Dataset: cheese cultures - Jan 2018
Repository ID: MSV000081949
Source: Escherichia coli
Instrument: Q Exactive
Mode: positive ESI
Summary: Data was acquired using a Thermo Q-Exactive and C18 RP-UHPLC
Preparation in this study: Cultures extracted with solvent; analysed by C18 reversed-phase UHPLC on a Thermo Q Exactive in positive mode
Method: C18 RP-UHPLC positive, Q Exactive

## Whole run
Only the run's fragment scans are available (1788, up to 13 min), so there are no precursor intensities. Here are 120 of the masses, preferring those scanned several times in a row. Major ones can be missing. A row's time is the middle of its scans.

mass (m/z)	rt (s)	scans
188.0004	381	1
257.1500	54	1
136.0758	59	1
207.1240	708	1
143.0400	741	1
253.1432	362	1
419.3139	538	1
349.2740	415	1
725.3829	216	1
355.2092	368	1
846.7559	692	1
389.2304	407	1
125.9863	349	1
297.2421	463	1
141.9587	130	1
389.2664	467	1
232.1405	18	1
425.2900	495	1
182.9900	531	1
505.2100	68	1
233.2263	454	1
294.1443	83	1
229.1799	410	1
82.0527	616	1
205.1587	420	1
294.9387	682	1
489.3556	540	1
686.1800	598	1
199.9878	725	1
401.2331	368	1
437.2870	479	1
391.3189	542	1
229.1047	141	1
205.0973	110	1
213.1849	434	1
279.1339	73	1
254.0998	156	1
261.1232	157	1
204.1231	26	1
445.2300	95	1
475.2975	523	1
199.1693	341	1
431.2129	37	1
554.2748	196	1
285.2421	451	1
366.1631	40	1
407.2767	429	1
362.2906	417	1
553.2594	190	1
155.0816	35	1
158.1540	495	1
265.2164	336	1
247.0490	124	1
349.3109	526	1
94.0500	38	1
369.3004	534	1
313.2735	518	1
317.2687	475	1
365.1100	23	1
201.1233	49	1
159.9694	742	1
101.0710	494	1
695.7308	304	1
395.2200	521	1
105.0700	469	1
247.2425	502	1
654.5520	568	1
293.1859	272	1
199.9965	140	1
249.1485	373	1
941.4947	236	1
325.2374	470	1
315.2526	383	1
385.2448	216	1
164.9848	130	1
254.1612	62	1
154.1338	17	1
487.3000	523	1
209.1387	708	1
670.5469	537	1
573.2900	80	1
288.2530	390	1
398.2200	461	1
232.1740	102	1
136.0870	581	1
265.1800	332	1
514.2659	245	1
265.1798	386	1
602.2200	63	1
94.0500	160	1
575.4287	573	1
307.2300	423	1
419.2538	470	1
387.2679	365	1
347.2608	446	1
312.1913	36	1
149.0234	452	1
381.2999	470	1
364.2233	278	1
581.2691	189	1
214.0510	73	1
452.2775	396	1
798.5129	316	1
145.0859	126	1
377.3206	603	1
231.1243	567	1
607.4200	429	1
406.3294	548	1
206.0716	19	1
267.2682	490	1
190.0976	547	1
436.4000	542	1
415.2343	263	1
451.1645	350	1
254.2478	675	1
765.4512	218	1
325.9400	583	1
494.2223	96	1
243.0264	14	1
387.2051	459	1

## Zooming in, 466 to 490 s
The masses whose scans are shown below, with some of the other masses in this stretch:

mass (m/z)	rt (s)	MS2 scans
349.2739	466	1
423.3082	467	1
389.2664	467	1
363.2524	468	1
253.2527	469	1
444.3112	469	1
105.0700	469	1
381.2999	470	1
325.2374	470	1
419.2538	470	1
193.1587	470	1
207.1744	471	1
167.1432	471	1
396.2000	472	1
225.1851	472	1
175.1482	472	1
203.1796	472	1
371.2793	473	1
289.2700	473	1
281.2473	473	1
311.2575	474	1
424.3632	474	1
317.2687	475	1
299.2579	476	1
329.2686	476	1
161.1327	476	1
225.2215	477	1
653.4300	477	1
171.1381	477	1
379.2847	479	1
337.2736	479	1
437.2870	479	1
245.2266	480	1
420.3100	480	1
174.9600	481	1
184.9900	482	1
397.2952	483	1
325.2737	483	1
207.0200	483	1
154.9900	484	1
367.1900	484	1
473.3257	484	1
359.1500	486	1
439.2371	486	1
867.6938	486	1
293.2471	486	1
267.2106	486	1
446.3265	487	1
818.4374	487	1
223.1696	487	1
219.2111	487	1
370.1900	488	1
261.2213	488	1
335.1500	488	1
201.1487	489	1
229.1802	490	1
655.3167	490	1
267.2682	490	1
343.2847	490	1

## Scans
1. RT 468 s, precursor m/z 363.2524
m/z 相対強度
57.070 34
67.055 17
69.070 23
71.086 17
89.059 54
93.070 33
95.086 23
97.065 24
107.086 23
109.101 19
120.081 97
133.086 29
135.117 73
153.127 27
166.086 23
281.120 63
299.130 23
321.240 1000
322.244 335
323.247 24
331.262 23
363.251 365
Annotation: Ion formula probably C22H35O4+. This spectrum alone may not be enough to confirm it.

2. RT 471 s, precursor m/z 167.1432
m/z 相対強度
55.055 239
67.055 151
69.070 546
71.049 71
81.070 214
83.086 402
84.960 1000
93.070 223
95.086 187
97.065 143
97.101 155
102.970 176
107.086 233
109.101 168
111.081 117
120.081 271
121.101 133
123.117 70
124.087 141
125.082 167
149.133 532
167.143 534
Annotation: Neutral losses: H2O to 149.133, C2H6O to 121.101, C4H8 to 111.081. By mass alone: 149.133 C11H17+, 107.086 C8H11+, 83.086 C6H11+, 69.070 C5H9+, 55.055 C4H7+.

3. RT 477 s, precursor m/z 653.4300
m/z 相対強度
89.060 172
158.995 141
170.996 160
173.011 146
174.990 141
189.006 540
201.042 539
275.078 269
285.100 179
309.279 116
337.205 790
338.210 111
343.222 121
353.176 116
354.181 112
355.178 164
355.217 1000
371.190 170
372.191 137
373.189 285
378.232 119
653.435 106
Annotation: By mass alone: 89.060 C4H9O2+. Possible markers: 89.060 (polyethylene glycol unit). Ranked ion formulas (unconfirmed): C35H62N2O7P+, score 0.28.

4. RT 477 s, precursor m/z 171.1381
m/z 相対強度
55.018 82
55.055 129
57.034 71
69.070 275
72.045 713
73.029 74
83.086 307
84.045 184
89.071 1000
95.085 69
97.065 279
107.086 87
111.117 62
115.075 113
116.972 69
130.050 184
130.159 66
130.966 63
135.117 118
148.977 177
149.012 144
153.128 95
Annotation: Neutral losses: 2 H2O to 135.117, C4H8 to 115.075. Fragment formulas: 97.065 C6H9O+, 83.086 C6H11+, 69.070 C5H9+, 55.055 C4H7+. Likely formula C10H18O2 ([M+H]+, ion C10H19O2+).

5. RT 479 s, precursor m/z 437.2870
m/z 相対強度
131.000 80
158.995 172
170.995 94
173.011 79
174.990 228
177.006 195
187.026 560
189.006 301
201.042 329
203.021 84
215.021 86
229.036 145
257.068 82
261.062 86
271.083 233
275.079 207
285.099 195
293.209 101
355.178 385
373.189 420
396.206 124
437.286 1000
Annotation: Ion formula C23H42NaO6+; adduct and structure open. This ion alone may not settle the call. Some main peaks are unassigned, so the spectrum may be mixed.

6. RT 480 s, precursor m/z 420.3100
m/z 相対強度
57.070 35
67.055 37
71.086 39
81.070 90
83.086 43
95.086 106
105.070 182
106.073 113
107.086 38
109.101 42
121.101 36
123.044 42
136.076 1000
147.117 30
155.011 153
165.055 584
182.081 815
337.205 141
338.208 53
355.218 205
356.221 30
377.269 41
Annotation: Tentative: Tyr-C16:0 (C25H41NO4, [M+H]+), CCCCCCCCCCCCCCCC(=O)NC(Cc1ccc(O)cc1)C(=O)O, or a close isomer. Branching and double-bond position are not determined by this spectrum. (Organic acids and derivatives > Carboxylic acids and derivatives)

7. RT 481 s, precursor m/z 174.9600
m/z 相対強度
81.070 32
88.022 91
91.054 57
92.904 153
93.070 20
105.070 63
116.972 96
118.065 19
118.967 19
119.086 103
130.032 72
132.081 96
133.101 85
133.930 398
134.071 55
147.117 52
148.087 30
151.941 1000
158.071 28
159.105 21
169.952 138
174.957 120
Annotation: No confident match or formula.

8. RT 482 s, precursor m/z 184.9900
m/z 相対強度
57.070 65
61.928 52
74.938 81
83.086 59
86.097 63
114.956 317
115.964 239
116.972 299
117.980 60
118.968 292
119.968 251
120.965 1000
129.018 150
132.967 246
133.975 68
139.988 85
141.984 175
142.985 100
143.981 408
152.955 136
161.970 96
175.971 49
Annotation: Reads as inorganic or metal-containing ion. Estimated probability 0.80.

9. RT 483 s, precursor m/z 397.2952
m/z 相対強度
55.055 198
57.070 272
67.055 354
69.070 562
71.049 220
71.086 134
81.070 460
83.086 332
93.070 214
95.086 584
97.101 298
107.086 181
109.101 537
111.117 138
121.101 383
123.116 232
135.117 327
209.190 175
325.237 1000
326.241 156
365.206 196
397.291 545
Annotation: By mass alone: 121.101 C9H13+, 109.101 C8H13+, 95.086 C7H11+, 81.070 C6H9+, 69.070 C5H9+. Ranked ion formulas (unconfirmed): C23H41O5+, score 0.88. If right, neutral C23H40O5, [M+H]+. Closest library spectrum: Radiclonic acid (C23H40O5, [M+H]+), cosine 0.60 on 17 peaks; too weak to name it.

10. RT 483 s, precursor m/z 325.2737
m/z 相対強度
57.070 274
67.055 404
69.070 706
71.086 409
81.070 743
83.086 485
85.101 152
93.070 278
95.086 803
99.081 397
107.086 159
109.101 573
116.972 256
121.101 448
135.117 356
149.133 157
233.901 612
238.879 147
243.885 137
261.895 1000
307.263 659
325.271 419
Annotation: Neutral losses: H2O to 307.263. Ion formula C20H37O3+; adduct and structure open. Estimated probability 1.00.

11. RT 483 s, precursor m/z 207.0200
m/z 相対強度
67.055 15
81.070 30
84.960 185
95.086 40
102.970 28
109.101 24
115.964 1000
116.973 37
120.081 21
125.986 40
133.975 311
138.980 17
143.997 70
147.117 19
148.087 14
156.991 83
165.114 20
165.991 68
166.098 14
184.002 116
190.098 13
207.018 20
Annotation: Reads as inorganic or metal-containing ion. Estimated probability 0.80.

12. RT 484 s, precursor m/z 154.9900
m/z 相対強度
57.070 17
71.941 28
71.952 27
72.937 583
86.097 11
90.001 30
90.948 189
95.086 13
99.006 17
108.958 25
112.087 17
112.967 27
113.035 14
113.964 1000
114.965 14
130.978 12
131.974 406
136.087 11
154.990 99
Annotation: Reads as inorganic or metal-containing ion. Estimated probability 0.80.

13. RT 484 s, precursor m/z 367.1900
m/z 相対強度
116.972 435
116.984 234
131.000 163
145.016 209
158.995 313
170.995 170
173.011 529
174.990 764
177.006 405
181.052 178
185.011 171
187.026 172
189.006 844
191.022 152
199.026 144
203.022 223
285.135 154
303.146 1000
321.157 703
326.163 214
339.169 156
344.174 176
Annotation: No annotation.

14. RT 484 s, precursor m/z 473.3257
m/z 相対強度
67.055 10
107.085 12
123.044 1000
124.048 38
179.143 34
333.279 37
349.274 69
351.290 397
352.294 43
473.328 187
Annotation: Level 4: C29H45O5+.

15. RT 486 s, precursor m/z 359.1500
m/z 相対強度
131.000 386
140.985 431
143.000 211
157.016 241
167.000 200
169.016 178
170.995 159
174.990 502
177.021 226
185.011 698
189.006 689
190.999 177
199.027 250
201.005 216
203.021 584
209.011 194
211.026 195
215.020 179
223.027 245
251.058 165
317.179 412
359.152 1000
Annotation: Reads as metal adduct ion. Estimated probability 0.81.

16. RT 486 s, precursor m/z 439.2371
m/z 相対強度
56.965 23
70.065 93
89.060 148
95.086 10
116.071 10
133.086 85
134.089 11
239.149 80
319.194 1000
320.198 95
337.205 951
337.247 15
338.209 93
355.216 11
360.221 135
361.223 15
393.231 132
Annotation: Neutral losses: CH2O2 to 393.231. By mass alone: 133.086 C6H13O3+, 89.060 C4H9O2+, 70.065 C4H8N+. Ranked ion formulas (unconfirmed): C21H35N4O4S+, score 0.44.

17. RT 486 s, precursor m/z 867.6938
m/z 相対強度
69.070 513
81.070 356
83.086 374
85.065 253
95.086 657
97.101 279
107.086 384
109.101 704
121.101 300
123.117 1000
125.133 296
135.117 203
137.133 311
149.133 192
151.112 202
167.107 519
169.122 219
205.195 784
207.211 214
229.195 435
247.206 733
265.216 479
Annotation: By mass alone: 123.117 C9H15+, 109.101 C8H13+, 107.086 C8H11+, 95.086 C7H11+, 69.070 C5H9+.

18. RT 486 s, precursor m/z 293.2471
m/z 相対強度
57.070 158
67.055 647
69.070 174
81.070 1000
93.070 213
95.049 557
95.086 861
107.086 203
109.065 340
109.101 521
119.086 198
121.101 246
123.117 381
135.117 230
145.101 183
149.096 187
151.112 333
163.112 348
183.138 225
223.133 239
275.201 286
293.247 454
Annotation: Tentatively the lipid FA 18:3 methyl ester (C19H32O2, [M+H]+). Estimated probability 0.81.

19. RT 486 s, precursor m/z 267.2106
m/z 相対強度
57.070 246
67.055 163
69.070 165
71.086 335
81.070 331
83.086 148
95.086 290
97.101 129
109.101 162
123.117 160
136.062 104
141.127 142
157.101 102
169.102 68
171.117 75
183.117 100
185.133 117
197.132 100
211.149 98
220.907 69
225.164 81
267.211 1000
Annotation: Ion formula C20H27+; adduct and structure open. Estimated probability 1.00.

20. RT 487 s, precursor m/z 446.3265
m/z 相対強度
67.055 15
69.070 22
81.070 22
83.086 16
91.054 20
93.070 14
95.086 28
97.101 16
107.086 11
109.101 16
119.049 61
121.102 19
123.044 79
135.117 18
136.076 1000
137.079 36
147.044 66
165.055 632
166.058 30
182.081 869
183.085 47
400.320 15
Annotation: Fragment formulas: 182.081 C9H12NO3+, 136.076 C8H10NO+. Ion formula C27H44NO4+; adduct and structure open. Estimated probability 1.00. Class: Carboxylic acids and derivatives.

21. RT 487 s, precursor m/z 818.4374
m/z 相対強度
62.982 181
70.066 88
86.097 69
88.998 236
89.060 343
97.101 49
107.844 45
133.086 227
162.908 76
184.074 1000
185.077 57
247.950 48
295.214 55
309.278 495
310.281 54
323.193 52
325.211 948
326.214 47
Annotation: By mass alone: 133.086 C6H13O3+, 89.060 C4H9O2+, 86.097 C5H12N+, 70.066 C4H8N+. Possible markers: 133.086 (polyethylene glycol unit), 89.060 (polyethylene glycol unit).

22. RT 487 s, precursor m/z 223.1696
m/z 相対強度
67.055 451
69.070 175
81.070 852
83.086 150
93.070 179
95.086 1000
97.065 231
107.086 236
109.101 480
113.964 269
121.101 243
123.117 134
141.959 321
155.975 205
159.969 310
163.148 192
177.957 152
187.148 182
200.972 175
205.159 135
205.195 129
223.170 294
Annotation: Assigned product ions: 109.101 C8H13+, 95.086 C7H11+, 81.070 C6H9+, 67.055 C5H7+. Ion formula C14H23O2+; adduct and structure open. Estimated probability 1.00.

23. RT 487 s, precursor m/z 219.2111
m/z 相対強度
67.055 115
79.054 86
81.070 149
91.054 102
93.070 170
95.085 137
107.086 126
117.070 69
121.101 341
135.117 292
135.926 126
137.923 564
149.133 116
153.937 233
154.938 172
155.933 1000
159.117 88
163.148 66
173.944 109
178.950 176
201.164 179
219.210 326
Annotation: Ion formula C16H27+; adduct and structure open. Some main peaks are unassigned, so the spectrum may be mixed.

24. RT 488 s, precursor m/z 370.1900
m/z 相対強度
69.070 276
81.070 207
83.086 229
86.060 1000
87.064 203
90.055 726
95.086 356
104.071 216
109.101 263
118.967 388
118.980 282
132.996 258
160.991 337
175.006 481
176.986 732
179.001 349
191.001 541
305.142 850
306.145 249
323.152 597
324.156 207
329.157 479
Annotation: By mass alone: 109.101 C8H13+, 95.086 C7H11+, 90.055 C3H8NO2+, 86.060 C4H8NO+, 69.070 C5H9+. Ranked ion formulas (unconfirmed): C15H32NO7S+, score 0.47.

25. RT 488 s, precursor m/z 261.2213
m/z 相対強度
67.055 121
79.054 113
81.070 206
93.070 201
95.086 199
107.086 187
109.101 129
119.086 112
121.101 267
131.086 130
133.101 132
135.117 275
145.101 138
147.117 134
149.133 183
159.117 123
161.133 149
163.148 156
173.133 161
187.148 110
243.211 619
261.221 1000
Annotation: Neutral losses: H2O to 243.211. Tentatively the lipid FA 18:3 (C18H30O2, [M+H-H2O]+). Estimated probability 0.54.

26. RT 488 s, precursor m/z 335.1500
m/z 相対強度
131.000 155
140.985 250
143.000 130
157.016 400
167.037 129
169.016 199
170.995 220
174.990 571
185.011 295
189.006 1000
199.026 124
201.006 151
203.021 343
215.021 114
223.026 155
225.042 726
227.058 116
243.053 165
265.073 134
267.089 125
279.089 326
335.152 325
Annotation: Probably not a sample metabolite as such: nickel adduct ion, NiC16H27N3O+. Estimated probability 0.84.

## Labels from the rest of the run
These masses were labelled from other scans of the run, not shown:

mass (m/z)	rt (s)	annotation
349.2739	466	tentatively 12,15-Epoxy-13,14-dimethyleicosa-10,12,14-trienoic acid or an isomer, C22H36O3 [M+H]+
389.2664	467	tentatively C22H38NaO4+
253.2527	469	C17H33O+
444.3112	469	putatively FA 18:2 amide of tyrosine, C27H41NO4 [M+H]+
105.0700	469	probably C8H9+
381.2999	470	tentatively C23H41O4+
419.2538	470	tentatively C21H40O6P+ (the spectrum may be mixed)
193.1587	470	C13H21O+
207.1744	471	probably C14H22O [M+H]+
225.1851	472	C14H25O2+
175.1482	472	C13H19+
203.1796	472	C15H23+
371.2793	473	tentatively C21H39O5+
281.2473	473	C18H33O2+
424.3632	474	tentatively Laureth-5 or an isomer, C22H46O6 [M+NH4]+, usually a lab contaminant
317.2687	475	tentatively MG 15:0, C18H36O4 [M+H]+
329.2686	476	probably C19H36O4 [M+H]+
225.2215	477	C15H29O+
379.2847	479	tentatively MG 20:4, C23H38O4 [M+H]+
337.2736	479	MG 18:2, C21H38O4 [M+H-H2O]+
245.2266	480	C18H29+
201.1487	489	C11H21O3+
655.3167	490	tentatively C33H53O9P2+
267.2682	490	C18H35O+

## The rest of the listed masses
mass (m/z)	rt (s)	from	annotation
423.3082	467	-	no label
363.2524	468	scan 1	tentatively C22H35O4+
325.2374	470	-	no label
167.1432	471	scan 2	no label
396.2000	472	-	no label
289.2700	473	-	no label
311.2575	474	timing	probably [M+H-H2O]+ of the molecule that gives 329.2686 (C19H36O4)
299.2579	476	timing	probably [M+H-H2O]+ of the molecule that gives 317.2687 (tentatively MG 15:0)
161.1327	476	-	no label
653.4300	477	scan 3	no label
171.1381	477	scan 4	probably C10H18O2 [M+H]+
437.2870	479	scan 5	probably C23H42NaO6+ (the spectrum may be mixed)
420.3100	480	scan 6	tentatively Tyr-C16:0 or an isomer, C25H41NO4 [M+H]+
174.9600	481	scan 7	no label
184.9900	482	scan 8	probably an inorganic or metal-containing ion
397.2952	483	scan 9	no label
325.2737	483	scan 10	C20H37O3+
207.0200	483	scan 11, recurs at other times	probably an inorganic or metal-containing ion (perhaps background, or a peak's tail)
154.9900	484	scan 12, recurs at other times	probably an inorganic or metal-containing ion (perhaps background, or a peak's tail)
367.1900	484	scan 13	no label
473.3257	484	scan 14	C29H45O5+
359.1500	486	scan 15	probably a metal adduct ion
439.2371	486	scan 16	no label
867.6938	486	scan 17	no label
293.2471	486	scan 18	tentatively FA 18:3 methyl ester, C19H32O2 [M+H]+
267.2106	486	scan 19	C20H27+
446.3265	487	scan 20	C27H44NO4+
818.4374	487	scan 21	no label
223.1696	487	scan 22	C14H23O2+
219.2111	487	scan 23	probably C16H27+ (the spectrum may be mixed)
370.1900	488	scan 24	no label
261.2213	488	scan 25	tentatively FA 18:3, C18H30O2 [M+H-H2O]+
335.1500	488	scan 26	probably a nickel adduct ion
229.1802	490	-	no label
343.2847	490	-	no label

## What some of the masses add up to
- At 475 s, 2 masses probably come from one molecule, tentatively MG 15:0 (C18H36O4): 317.2687 [M+H]+ and 299.2579 [M+H-H2O]+.
- At 476 s, 2 masses probably come from one molecule, C19H36O4: 329.2686 [M+H]+ and 311.2575 [M+H-H2O]+.